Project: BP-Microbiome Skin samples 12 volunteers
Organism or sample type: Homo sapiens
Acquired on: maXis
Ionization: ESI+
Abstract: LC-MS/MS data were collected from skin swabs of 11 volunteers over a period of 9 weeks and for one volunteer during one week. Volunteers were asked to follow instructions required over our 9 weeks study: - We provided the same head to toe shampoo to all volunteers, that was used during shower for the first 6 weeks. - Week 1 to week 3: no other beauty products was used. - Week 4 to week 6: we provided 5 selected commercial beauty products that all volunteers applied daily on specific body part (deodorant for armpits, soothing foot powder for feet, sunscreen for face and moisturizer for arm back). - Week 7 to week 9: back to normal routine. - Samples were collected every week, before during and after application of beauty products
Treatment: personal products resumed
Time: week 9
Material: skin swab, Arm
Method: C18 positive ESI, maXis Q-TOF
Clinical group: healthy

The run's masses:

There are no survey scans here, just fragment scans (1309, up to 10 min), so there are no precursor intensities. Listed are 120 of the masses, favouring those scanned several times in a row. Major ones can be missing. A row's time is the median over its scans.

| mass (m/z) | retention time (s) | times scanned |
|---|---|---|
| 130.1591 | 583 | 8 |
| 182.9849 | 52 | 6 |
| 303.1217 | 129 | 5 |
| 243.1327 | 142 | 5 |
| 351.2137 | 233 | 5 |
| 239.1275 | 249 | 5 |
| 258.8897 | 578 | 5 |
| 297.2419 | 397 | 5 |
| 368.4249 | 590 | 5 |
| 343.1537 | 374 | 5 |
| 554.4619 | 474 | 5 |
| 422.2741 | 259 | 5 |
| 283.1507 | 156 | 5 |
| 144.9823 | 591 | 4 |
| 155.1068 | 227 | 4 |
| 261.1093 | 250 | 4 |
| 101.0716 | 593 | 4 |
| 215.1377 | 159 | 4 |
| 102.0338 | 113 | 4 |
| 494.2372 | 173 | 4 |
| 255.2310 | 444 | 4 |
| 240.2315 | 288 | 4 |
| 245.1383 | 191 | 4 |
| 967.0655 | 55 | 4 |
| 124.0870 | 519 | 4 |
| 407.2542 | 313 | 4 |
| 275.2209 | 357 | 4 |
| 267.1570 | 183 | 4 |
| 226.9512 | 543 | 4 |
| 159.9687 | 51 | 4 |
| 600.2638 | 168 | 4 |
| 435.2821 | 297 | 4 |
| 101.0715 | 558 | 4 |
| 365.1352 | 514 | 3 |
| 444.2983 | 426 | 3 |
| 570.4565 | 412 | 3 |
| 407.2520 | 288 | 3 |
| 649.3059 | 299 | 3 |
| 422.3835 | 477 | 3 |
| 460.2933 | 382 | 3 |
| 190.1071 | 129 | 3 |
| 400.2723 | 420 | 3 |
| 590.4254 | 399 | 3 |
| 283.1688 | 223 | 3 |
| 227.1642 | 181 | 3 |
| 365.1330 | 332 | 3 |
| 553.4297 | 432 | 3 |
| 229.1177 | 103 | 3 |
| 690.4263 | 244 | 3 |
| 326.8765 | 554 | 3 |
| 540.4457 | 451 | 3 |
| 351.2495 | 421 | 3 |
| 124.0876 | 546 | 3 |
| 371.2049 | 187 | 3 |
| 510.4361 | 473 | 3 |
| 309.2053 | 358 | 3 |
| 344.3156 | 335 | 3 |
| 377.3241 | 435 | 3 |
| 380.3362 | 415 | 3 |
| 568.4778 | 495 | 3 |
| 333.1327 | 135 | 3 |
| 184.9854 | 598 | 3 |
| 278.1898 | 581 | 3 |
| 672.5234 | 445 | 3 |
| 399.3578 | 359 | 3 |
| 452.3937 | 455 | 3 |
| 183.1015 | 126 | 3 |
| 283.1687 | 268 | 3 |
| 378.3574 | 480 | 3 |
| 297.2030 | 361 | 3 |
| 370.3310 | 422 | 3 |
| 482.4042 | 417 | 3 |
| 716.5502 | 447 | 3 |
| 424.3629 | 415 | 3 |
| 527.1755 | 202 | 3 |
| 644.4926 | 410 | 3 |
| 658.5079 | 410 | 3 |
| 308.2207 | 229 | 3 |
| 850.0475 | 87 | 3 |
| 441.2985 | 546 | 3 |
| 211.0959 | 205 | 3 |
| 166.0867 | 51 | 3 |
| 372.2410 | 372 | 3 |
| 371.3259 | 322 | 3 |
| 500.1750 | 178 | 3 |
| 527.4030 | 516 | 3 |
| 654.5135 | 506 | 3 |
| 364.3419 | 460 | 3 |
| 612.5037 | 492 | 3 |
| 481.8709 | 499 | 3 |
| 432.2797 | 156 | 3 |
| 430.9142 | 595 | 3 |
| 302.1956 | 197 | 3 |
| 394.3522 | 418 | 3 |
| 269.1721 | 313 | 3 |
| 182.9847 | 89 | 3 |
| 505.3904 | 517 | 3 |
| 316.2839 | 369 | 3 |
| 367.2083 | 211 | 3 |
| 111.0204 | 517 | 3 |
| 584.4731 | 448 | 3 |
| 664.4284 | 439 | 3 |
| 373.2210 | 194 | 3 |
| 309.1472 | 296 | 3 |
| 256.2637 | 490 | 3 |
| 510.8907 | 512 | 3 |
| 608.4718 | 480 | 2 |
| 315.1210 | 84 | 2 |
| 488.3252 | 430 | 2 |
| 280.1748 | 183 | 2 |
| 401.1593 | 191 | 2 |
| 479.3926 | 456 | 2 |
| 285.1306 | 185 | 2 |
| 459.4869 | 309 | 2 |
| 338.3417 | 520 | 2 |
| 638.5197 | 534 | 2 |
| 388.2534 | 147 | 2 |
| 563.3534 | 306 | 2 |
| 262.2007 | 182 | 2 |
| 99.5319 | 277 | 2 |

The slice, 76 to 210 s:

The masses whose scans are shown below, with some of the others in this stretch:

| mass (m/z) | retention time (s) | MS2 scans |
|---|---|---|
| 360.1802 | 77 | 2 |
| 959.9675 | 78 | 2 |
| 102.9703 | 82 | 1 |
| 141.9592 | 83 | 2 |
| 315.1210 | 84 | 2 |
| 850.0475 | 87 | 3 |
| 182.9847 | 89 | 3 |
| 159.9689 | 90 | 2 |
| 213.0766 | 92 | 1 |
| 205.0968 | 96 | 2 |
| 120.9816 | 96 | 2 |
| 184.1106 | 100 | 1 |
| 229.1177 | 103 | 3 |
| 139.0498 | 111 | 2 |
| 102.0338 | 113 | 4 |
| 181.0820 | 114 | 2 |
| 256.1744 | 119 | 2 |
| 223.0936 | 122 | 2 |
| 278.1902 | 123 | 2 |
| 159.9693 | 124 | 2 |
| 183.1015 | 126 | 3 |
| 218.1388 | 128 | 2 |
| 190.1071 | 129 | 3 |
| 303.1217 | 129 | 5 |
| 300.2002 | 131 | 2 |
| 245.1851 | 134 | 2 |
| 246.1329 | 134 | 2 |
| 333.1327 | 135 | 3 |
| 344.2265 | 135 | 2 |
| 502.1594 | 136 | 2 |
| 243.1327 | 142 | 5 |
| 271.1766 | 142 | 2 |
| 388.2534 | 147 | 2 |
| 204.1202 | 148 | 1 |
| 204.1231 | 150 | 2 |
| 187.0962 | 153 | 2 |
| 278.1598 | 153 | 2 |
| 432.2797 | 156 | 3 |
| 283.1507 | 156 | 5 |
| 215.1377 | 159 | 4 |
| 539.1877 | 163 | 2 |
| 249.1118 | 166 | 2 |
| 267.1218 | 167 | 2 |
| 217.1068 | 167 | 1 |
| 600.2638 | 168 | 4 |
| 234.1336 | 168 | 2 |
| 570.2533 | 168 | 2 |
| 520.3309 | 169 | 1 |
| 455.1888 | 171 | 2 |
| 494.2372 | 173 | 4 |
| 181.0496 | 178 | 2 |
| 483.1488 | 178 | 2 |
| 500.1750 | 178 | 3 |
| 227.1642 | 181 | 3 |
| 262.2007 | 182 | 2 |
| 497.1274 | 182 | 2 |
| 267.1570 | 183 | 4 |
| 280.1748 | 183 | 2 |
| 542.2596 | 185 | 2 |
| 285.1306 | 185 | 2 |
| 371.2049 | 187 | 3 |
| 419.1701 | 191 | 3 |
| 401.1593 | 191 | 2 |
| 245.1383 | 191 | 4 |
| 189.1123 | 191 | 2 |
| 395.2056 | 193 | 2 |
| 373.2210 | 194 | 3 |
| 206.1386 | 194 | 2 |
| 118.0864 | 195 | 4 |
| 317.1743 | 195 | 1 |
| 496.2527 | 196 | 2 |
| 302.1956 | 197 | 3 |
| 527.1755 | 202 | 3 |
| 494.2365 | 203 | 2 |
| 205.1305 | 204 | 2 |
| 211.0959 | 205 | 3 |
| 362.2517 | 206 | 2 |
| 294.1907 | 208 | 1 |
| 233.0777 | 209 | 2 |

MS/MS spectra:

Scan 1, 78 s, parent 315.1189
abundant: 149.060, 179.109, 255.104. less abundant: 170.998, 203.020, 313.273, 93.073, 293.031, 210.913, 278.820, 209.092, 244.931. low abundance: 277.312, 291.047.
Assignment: Ion formula probably C16H20NaO5+. This scan alone may not settle the call. Some main peaks are unassigned, so the spectrum may be mixed.

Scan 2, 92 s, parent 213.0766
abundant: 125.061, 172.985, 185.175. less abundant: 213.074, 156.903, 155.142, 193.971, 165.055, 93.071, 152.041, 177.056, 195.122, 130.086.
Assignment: Losses from the precursor: 2 H2O to 177.056. Fragments with one fitting formula: 125.061 C7H9O2+, 93.071 C7H9+. No formula scored well. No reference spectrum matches.

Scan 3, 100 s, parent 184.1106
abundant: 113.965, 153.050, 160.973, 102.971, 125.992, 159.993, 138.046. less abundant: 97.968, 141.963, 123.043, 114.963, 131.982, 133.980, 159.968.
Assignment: No formula scored well. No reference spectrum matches.

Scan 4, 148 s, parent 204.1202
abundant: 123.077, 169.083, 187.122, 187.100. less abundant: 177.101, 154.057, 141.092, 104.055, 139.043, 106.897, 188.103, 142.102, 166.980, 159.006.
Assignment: Losses from the precursor: H2O + NH3 to 169.083. No formula scored well. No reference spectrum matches.

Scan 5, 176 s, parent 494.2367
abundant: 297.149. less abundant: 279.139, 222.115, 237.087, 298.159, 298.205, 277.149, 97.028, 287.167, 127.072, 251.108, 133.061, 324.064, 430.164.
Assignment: Ion formula probably C25H36NO9+. This scan alone may not settle the call. (p = 0.79).
Peak formulas, by exact mass: 97.028 = C5H5O2+; 251.108 = C17H15O2+; 297.149 = C19H21O3+; 298.159 = C22H20N+

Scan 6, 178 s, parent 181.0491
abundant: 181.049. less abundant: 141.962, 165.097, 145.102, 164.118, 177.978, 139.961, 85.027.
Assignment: Ion formula probably C9H9O4+. This scan alone may not settle the call. Some main peaks are unassigned, so the spectrum may be mixed.

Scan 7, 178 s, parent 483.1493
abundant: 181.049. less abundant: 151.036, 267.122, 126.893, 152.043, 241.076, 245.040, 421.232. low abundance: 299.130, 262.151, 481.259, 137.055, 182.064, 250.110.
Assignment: Composition C22H27O12+; not identified further. This scan alone may not settle the call. Some main peaks are unassigned, so the spectrum may be mixed.

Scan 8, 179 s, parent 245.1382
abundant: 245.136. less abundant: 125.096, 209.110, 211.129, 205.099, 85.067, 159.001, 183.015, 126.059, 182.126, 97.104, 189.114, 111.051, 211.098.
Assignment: Ion formula probably C12H21O5+. Some main peaks are unassigned, so the spectrum may be mixed.

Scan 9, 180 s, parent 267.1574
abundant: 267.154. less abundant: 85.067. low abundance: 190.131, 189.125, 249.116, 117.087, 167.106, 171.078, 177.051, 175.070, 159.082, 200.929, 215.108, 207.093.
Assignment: No formula scored well. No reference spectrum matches.

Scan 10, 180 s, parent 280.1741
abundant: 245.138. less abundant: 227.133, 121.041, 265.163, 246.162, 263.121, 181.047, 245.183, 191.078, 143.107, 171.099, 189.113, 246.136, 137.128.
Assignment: Ion formula probably C12H26NO6+. This scan alone may not settle the call. Some main peaks are unassigned, so the spectrum may be mixed.

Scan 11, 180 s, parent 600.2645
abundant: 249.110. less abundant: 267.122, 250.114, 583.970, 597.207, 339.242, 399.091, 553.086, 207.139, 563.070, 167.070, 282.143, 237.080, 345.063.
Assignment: Ion formula probably C28H42NO13+. (p = 0.66).
Peak formulas, by exact mass: 167.070 = C9H11O3+; 207.139 = C13H19O2+; 249.110 = C14H17O4+; 267.122 = C14H19O5+; 345.063 = C10H17O13+; 399.091 = C17H19O11+

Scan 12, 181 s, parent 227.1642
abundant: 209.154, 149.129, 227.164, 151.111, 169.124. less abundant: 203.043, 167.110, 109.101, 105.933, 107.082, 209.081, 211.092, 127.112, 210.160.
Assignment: Ion C13H23O3+, likely [M+H]+ of C13H22O3; structure open. Some main peaks are unassigned, so the spectrum may be mixed.

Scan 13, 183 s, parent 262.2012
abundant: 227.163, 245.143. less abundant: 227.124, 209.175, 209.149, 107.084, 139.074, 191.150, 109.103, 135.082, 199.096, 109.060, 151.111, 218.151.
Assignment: Ion formula probably C13H28NO4+. This scan alone may not settle the call. Some main peaks are unassigned, so the spectrum may be mixed.

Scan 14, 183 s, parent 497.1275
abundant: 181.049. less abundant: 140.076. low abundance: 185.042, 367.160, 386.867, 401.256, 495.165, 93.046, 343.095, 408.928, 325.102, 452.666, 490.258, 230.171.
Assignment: Ion formula probably C22H25O13+. This scan alone may not settle the call. Some main peaks are unassigned, so the spectrum may be mixed.

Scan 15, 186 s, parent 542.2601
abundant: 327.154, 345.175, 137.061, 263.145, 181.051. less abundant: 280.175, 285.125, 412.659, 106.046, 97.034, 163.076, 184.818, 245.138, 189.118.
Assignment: Ion formula probably C26H40NO11+. (p = 0.54).
Peak formulas, by exact mass: 137.061 = C8H9O2+; 163.076 = C10H11O2+; 245.138 = C12H21O5+; 263.145 = C19H19O+; 280.175 = C12H26NO6+; 285.125 = C21H17O+; 345.175 = C13H29O10+

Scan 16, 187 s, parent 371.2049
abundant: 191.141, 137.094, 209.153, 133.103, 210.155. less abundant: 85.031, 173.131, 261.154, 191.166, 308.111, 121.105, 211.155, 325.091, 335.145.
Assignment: Ion formula probably C19H31O7+. Some main peaks are unassigned, so the spectrum may be mixed.

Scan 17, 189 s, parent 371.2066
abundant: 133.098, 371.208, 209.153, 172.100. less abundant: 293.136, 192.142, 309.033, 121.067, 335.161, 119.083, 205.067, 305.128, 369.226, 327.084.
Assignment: Ion formula probably C19H31O7+. This scan alone may not settle the call. Some main peaks are unassigned, so the spectrum may be mixed.

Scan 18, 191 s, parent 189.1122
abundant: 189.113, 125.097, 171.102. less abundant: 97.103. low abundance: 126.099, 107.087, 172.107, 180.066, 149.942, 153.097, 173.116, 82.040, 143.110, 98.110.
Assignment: Ion C9H17O4+, likely [M+H]+ of C9H16O4; structure open. This scan alone may not settle the call. (p = 0.91).
Structure candidates for C9H16O4 [M+H]+, most likely first: Azelaic acid, O=C(O)CCCCCCCC(=O)O 36%; none of these 64%
Peak formulas, by exact mass: 107.087 = C8H11+; 125.097 = C8H13O+; 171.102 = C9H15O3+; 189.113 = C9H17O4+ (precursor)

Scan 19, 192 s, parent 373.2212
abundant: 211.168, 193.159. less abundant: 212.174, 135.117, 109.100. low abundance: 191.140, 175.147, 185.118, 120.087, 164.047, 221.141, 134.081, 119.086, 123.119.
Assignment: Ion C19H33O7+, likely [M+H]+ of C19H32O7; structure open. (p = 0.82).
Peak formulas, by exact mass: 109.100 = C8H13+; 119.086 = C9H11+; 135.117 = C10H15+; 175.147 = C13H19+; 185.118 = C10H17O3+; 193.159 = C13H21O+; 211.168 = C13H23O2+

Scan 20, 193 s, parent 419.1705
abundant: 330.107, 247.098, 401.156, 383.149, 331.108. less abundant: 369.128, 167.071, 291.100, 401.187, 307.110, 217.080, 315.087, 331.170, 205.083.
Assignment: Tentatively syringaresinol, COc1cc(C2OCC3C(c4cc(OC)c(O)c(OC)c4)OCC23)cc(OC)c1O or a related isomer (C22H26O8, [M+H]+). Some main peaks are unassigned, so the spectrum may be mixed.

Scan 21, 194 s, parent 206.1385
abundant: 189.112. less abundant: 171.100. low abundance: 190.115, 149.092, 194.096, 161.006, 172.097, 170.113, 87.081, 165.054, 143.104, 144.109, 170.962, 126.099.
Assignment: Comes out with scan 18, and together they fit one molecule, C9H16O4, as [M+H]+ there and [M+NH4]+ here. So this ion is probably C9H20NO4+.
Peak formulas, by exact mass: 87.081 = C5H11O+; 172.097 = C8H14NO3+; 189.112 = C9H17O4+

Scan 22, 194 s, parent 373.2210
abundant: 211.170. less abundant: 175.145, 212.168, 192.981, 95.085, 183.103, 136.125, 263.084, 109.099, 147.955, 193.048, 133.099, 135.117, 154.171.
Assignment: Composition C19H33O7+; not identified further. This scan alone may not settle the call. Some main peaks are unassigned, so the spectrum may be mixed.

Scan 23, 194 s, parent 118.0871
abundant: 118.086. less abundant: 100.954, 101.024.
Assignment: Composition C5H12NO2+; not identified further. This scan alone may not settle the call.

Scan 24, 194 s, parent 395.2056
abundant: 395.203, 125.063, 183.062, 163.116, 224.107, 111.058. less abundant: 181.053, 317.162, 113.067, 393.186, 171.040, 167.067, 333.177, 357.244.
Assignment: Elutes with scan 19, and together they fit one molecule, C19H32O7, as [M+H]+ there and [M+Na]+ here. So this ion is probably C19H32NaO7+.

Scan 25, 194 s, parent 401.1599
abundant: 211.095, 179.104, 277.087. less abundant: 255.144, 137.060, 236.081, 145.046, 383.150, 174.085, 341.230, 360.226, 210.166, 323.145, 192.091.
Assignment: Ion formula probably C22H25O7+. This scan alone may not settle the call. Some main peaks are unassigned, so the spectrum may be mixed.

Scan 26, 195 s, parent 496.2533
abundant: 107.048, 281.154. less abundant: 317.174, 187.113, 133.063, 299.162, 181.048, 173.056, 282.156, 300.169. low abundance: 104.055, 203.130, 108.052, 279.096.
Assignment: Ion formula probably C25H38NO9+.

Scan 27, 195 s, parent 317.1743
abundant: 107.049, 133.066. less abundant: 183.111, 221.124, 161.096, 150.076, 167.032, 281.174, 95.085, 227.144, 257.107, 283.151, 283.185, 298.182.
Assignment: Ion formula probably C19H25O4+. Some main peaks are unassigned, so the spectrum may be mixed.

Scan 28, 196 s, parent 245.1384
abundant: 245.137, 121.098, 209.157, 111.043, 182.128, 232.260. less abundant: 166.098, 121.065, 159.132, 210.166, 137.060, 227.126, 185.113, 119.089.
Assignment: Ion formula probably C12H21O5+. Some main peaks are unassigned, so the spectrum may be mixed.

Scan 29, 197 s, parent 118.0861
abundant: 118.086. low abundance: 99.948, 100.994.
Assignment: Composition C5H12NO2+; not identified further.

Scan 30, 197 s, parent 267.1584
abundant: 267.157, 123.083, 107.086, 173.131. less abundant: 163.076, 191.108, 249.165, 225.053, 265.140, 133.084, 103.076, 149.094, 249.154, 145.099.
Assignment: Ion formula probably C15H23O4+. Some main peaks are unassigned, so the spectrum may be mixed.

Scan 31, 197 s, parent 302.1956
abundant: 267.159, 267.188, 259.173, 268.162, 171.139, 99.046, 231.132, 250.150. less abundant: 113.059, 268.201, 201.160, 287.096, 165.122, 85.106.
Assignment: Ion formula probably C15H28NO5+. This scan alone may not settle the call. Some main peaks are unassigned, so the spectrum may be mixed.

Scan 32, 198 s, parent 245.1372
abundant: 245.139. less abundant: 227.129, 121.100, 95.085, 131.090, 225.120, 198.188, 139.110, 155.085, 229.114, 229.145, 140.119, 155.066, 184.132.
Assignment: Ion formula probably C12H21O5+. This scan alone may not settle the call.

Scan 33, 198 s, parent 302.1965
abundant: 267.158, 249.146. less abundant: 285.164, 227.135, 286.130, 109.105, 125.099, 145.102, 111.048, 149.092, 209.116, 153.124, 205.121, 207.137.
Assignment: Ion formula probably C15H28NO5+. Some main peaks are unassigned, so the spectrum may be mixed.

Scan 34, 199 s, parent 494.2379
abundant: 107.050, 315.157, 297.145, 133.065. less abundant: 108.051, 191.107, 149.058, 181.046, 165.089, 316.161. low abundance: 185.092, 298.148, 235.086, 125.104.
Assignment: Likely O=C(CCc1ccc(O)cc1)CC(CCc1ccc(O)cc1)OC1OC(CO)C(O)C(O)C1O or a close isomer (C25H32O9, [M+NH4]+). (p = 0.81).
Structure candidates for C25H32O9 [M+NH4]+, most likely first: O=C(CCc1ccc(O)cc1)CC(CCc1ccc(O)cc1)OC1OC(CO)C(O)C(O)C1O 50%; O=C(CCc1ccc(O)cc1)CC(CCc1ccc(O)cc1)OCC1OC(O)C(O)C(O)C1O 7%; none of these 43%
Peak formulas, by exact mass: 107.050 = C7H7O+; 133.065 = C9H9O+; 149.058 = C9H9O2+; 191.107 = C12H15O2+; 315.157 = C19H23O4+

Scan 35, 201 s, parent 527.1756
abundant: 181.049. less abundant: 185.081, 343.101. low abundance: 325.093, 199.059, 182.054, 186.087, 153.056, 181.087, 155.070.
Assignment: Tentatively COc1cc(C(=O)OCC2OC(Oc3cc(OC)c(OC)c(OC)c3)C(O)C(O)C2O)cc(OC)c1O or a related isomer (C24H30O13, [M+H]+). (p = 0.52).
Structure candidates for C24H30O13 [M+H]+, most likely first: COc1cc(C(=O)OCC2OC(Oc3cc(OC)c(OC)c(OC)c3)C(O)C(O)C2O)cc(OC)c1O 12%; COc1cc(OC)c(OC2OC(COC(=O)c3cc(OC)c(O)c(OC)c3)C(O)C(O)C2O)c(OC)c1 (in silico) 4%; none of these 84%
Peak formulas, by exact mass: 153.056 = C8H9O3+; 155.070 = C8H11O3+; 181.049 = C9H9O4+; 185.081 = C9H13O4+; 199.059 = C9H11O5+; 325.093 = C15H17O8+; 343.101 = C15H19O9+

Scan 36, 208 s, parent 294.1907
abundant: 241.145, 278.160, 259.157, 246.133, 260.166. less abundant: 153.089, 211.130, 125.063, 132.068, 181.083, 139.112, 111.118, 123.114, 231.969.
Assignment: No formula scored well. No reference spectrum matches.

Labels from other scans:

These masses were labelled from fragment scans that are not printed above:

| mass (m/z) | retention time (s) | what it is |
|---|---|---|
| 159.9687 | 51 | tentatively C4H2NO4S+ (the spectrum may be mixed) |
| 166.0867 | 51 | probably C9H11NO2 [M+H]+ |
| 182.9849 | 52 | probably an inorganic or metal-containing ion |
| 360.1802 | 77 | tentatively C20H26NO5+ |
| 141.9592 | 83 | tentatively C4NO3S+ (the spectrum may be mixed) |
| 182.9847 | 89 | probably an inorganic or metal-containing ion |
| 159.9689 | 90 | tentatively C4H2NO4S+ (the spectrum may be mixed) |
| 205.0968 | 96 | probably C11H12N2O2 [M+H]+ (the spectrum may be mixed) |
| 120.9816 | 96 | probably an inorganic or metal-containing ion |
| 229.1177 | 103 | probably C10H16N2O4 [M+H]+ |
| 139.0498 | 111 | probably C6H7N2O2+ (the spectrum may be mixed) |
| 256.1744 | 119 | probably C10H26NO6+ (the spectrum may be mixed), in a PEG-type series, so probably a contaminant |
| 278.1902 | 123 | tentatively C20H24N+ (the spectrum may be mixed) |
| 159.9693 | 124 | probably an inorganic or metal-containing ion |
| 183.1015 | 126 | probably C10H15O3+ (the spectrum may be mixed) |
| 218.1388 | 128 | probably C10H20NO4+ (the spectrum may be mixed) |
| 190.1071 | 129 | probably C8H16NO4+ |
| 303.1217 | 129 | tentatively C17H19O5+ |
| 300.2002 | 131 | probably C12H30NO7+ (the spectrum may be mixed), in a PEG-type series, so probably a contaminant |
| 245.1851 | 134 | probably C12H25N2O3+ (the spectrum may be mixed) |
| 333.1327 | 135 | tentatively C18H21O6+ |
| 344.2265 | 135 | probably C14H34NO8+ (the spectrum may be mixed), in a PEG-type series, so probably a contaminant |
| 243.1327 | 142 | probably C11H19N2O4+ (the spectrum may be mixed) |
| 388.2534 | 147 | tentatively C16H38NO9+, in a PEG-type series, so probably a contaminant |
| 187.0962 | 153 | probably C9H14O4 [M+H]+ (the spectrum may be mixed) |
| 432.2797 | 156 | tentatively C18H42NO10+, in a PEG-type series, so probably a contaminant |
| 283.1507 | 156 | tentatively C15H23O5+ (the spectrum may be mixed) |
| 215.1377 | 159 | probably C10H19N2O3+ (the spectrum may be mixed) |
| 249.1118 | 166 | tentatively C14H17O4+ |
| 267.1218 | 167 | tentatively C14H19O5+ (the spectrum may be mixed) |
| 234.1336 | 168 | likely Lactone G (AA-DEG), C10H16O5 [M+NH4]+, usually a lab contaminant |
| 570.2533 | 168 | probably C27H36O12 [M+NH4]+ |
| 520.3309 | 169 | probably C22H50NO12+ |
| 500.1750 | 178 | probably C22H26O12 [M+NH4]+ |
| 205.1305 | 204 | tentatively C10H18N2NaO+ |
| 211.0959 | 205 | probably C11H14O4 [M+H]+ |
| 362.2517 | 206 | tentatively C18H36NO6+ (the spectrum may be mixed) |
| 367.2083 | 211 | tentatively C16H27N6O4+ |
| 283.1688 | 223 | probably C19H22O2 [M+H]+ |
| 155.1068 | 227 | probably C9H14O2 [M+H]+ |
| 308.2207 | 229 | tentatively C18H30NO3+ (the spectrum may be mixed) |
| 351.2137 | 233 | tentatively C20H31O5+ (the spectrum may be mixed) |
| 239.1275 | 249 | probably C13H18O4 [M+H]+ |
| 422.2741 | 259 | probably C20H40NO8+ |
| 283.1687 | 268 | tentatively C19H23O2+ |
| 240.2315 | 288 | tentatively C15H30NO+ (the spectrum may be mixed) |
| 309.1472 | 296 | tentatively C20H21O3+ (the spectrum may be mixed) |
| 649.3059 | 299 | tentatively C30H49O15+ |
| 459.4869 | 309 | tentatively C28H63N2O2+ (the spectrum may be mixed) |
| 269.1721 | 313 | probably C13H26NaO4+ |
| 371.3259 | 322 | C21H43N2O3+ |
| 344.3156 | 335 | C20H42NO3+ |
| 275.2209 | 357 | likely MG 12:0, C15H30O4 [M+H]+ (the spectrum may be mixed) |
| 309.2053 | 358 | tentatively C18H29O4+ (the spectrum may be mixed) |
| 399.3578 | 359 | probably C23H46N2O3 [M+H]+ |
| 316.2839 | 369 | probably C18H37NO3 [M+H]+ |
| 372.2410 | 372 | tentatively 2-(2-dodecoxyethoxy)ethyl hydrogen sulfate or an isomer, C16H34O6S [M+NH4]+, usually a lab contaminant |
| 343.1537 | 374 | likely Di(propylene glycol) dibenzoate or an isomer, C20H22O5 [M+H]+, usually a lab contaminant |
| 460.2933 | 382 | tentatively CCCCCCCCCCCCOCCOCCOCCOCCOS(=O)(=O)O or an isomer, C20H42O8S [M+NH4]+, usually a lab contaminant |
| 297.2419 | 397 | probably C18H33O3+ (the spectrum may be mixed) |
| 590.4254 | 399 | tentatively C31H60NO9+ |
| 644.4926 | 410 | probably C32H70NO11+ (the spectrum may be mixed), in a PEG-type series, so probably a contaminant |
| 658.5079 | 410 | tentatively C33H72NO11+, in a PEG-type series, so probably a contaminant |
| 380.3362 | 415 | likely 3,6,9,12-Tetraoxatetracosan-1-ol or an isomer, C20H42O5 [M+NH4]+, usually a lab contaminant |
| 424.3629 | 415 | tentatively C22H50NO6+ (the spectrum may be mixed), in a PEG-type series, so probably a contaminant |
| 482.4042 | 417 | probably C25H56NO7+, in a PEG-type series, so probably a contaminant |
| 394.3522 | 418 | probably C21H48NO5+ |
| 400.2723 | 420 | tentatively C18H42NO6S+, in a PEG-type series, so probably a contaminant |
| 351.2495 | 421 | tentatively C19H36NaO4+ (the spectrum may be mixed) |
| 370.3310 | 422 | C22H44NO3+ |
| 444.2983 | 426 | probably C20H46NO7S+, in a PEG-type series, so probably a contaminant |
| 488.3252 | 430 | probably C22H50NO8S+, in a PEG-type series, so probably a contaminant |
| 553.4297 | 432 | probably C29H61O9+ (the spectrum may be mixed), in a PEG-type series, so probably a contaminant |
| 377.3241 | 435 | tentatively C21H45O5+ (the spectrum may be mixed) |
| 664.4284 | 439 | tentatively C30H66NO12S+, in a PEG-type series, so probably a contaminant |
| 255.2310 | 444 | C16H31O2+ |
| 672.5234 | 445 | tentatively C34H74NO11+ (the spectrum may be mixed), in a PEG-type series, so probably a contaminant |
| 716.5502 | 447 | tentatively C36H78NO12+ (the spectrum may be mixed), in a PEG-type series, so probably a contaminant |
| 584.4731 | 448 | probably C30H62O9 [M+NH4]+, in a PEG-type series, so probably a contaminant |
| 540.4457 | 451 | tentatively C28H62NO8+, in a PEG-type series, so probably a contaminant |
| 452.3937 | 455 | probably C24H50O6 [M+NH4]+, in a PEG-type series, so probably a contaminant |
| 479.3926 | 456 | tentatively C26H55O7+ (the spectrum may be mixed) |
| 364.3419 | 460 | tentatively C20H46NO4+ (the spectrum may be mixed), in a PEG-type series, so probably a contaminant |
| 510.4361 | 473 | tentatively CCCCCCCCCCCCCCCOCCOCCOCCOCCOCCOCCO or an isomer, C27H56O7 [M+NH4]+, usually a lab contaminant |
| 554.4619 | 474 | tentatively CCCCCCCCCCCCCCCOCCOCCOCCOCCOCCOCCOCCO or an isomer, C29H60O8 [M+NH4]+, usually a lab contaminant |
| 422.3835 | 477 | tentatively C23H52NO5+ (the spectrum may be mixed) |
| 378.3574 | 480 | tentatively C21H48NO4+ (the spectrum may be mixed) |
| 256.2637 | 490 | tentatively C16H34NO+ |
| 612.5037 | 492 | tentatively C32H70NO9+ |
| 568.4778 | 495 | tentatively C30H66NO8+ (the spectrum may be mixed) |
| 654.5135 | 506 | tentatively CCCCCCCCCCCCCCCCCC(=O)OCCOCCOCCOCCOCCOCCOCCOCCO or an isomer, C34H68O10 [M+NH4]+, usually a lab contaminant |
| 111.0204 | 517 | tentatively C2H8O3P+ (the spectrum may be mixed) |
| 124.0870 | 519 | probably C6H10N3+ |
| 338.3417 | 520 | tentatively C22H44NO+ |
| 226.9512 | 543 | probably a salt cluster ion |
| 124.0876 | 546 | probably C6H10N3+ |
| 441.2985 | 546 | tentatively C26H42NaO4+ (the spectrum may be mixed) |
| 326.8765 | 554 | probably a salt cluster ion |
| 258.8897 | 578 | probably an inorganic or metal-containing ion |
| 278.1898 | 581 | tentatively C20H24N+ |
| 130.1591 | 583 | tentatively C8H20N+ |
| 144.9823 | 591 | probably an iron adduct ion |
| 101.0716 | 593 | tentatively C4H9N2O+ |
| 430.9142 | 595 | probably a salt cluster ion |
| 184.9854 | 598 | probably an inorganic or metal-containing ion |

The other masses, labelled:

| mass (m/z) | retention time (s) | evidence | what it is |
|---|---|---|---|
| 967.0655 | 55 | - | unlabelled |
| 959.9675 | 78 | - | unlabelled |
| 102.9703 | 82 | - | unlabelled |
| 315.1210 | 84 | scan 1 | tentatively C16H20NaO5+ (the spectrum may be mixed) |
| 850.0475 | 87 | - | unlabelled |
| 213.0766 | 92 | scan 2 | unlabelled |
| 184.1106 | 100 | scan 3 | unlabelled |
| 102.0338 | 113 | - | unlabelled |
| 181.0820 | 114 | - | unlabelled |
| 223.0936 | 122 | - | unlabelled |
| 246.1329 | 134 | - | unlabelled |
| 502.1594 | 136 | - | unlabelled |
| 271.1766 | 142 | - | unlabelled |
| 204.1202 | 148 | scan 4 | unlabelled |
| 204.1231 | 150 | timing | probably [M+NH4]+ of the molecule that gives 187.0962 (C9H14O4) |
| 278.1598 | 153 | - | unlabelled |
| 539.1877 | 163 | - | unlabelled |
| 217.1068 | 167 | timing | probably [M+H]+ of the molecule that gives 234.1336 (likely Lactone G (AA-DEG)), usually a lab contaminant |
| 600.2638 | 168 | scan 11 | tentatively C28H42NO13+ |
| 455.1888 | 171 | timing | probably [2M+Na]+ of the molecule that gives 234.1336 (likely Lactone G (AA-DEG)), usually a lab contaminant |
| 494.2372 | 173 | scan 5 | tentatively C25H36NO9+ |
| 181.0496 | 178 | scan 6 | tentatively C9H9O4+ (the spectrum may be mixed) |
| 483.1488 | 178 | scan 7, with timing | probably [M+H]+ of the molecule that gives 500.1750 (C22H26O12) |
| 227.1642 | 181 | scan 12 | probably C13H22O3 [M+H]+ (the spectrum may be mixed) |
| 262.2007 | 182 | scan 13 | tentatively C13H28NO4+ (the spectrum may be mixed) |
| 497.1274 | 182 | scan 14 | tentatively C22H25O13+ (the spectrum may be mixed) |
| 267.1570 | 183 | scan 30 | tentatively C15H23O4+ (the spectrum may be mixed) |
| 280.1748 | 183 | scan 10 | tentatively C12H26NO6+ (the spectrum may be mixed) |
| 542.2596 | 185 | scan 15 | tentatively C26H40NO11+ |
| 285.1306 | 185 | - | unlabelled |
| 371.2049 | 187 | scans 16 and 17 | tentatively C19H31O7+ (the spectrum may be mixed) |
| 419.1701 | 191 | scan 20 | tentatively syringaresinol or an isomer, C22H26O8 [M+H]+ (the spectrum may be mixed) |
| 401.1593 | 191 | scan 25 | tentatively C22H25O7+ (the spectrum may be mixed) |
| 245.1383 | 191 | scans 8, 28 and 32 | tentatively C12H21O5+ (the spectrum may be mixed) |
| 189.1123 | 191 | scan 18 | probably C9H16O4 [M+H]+ |
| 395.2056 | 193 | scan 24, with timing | probably [M+Na]+ of the molecule that gives 373.2210 (C19H32O7) |
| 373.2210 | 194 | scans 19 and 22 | probably C19H32O7 [M+H]+ |
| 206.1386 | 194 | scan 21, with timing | probably [M+NH4]+ of the molecule that gives 189.1123 (C9H16O4) |
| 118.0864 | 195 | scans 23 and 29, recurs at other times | probably C5H12NO2+ (perhaps background, or a peak's tail) |
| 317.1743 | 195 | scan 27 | tentatively C19H25O4+ (the spectrum may be mixed) |
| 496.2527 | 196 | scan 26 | tentatively C25H38NO9+ |
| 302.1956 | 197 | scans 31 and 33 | tentatively C15H28NO5+ (the spectrum may be mixed) |
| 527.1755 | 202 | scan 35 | tentatively COc1cc(C(=O)OCC2OC(Oc3cc(OC)c(OC)c(OC)c3)C(O)C(O)C2O)cc(OC)c1O or an isomer, C24H30O13 [M+H]+ |
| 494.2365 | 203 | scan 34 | likely O=C(CCc1ccc(O)cc1)CC(CCc1ccc(O)cc1)OC1OC(CO)C(O)C(O)C1O or an isomer, C25H32O9 [M+NH4]+ |
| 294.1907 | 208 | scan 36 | unlabelled |
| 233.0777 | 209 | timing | probably [M+Na]+ of the molecule that gives 211.0959 (C11H14O4) |
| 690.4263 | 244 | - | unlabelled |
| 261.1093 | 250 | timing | probably [M+Na]+ of the molecule that gives 239.1275 (C13H18O4) |
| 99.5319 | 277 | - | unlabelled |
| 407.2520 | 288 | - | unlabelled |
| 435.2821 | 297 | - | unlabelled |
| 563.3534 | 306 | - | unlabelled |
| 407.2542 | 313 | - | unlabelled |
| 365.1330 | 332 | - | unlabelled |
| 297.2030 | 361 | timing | probably [M+Na]+ of the molecule that gives 275.2209 (likely MG 12:0) |
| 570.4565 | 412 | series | probably a PEG-type polymer or detergent, one of a series with steps of C2H4O |
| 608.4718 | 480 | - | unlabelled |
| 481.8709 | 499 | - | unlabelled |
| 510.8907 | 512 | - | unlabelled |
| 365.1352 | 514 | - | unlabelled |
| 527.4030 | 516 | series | probably a PEG-type polymer or detergent, one of a series with steps of C2H4O |
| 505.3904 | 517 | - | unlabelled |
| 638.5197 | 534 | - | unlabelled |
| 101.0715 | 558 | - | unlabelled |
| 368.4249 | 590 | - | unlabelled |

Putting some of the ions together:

- At 153 s, 2 masses probably come from one molecule, C9H14O4: 187.0962 [M+H]+ and 204.1231 [M+NH4]+.
- At 168 s, 3 masses probably come from one molecule, likely Lactone G (AA-DEG) (C10H16O5), usually a lab contaminant: 234.1336 [M+NH4]+, 217.1068 [M+H]+ and 455.1888 [2M+Na]+.
- At 178 s, 2 masses probably come from one molecule, C22H26O12: 500.1750 [M+NH4]+ and 483.1488 [M+H]+.
- At 191 s, 2 masses probably come from one molecule, C9H16O4: 189.1123 [M+H]+ and 206.1386 [M+NH4]+.
- At 194 s, 2 masses probably come from one molecule, C19H32O7: 373.2210 [M+H]+ and 395.2056 [M+Na]+.
- At 205 s, 2 masses probably come from one molecule, C11H14O4: 211.0959 [M+H]+ and 233.0777 [M+Na]+.
- At 249 s, 2 masses probably come from one molecule, C13H18O4: 239.1275 [M+H]+ and 261.1093 [M+Na]+.
- At 357 s, 2 masses probably come from one molecule, likely MG 12:0 (C15H30O4): 275.2209 [M+H]+ and 297.2030 [M+Na]+.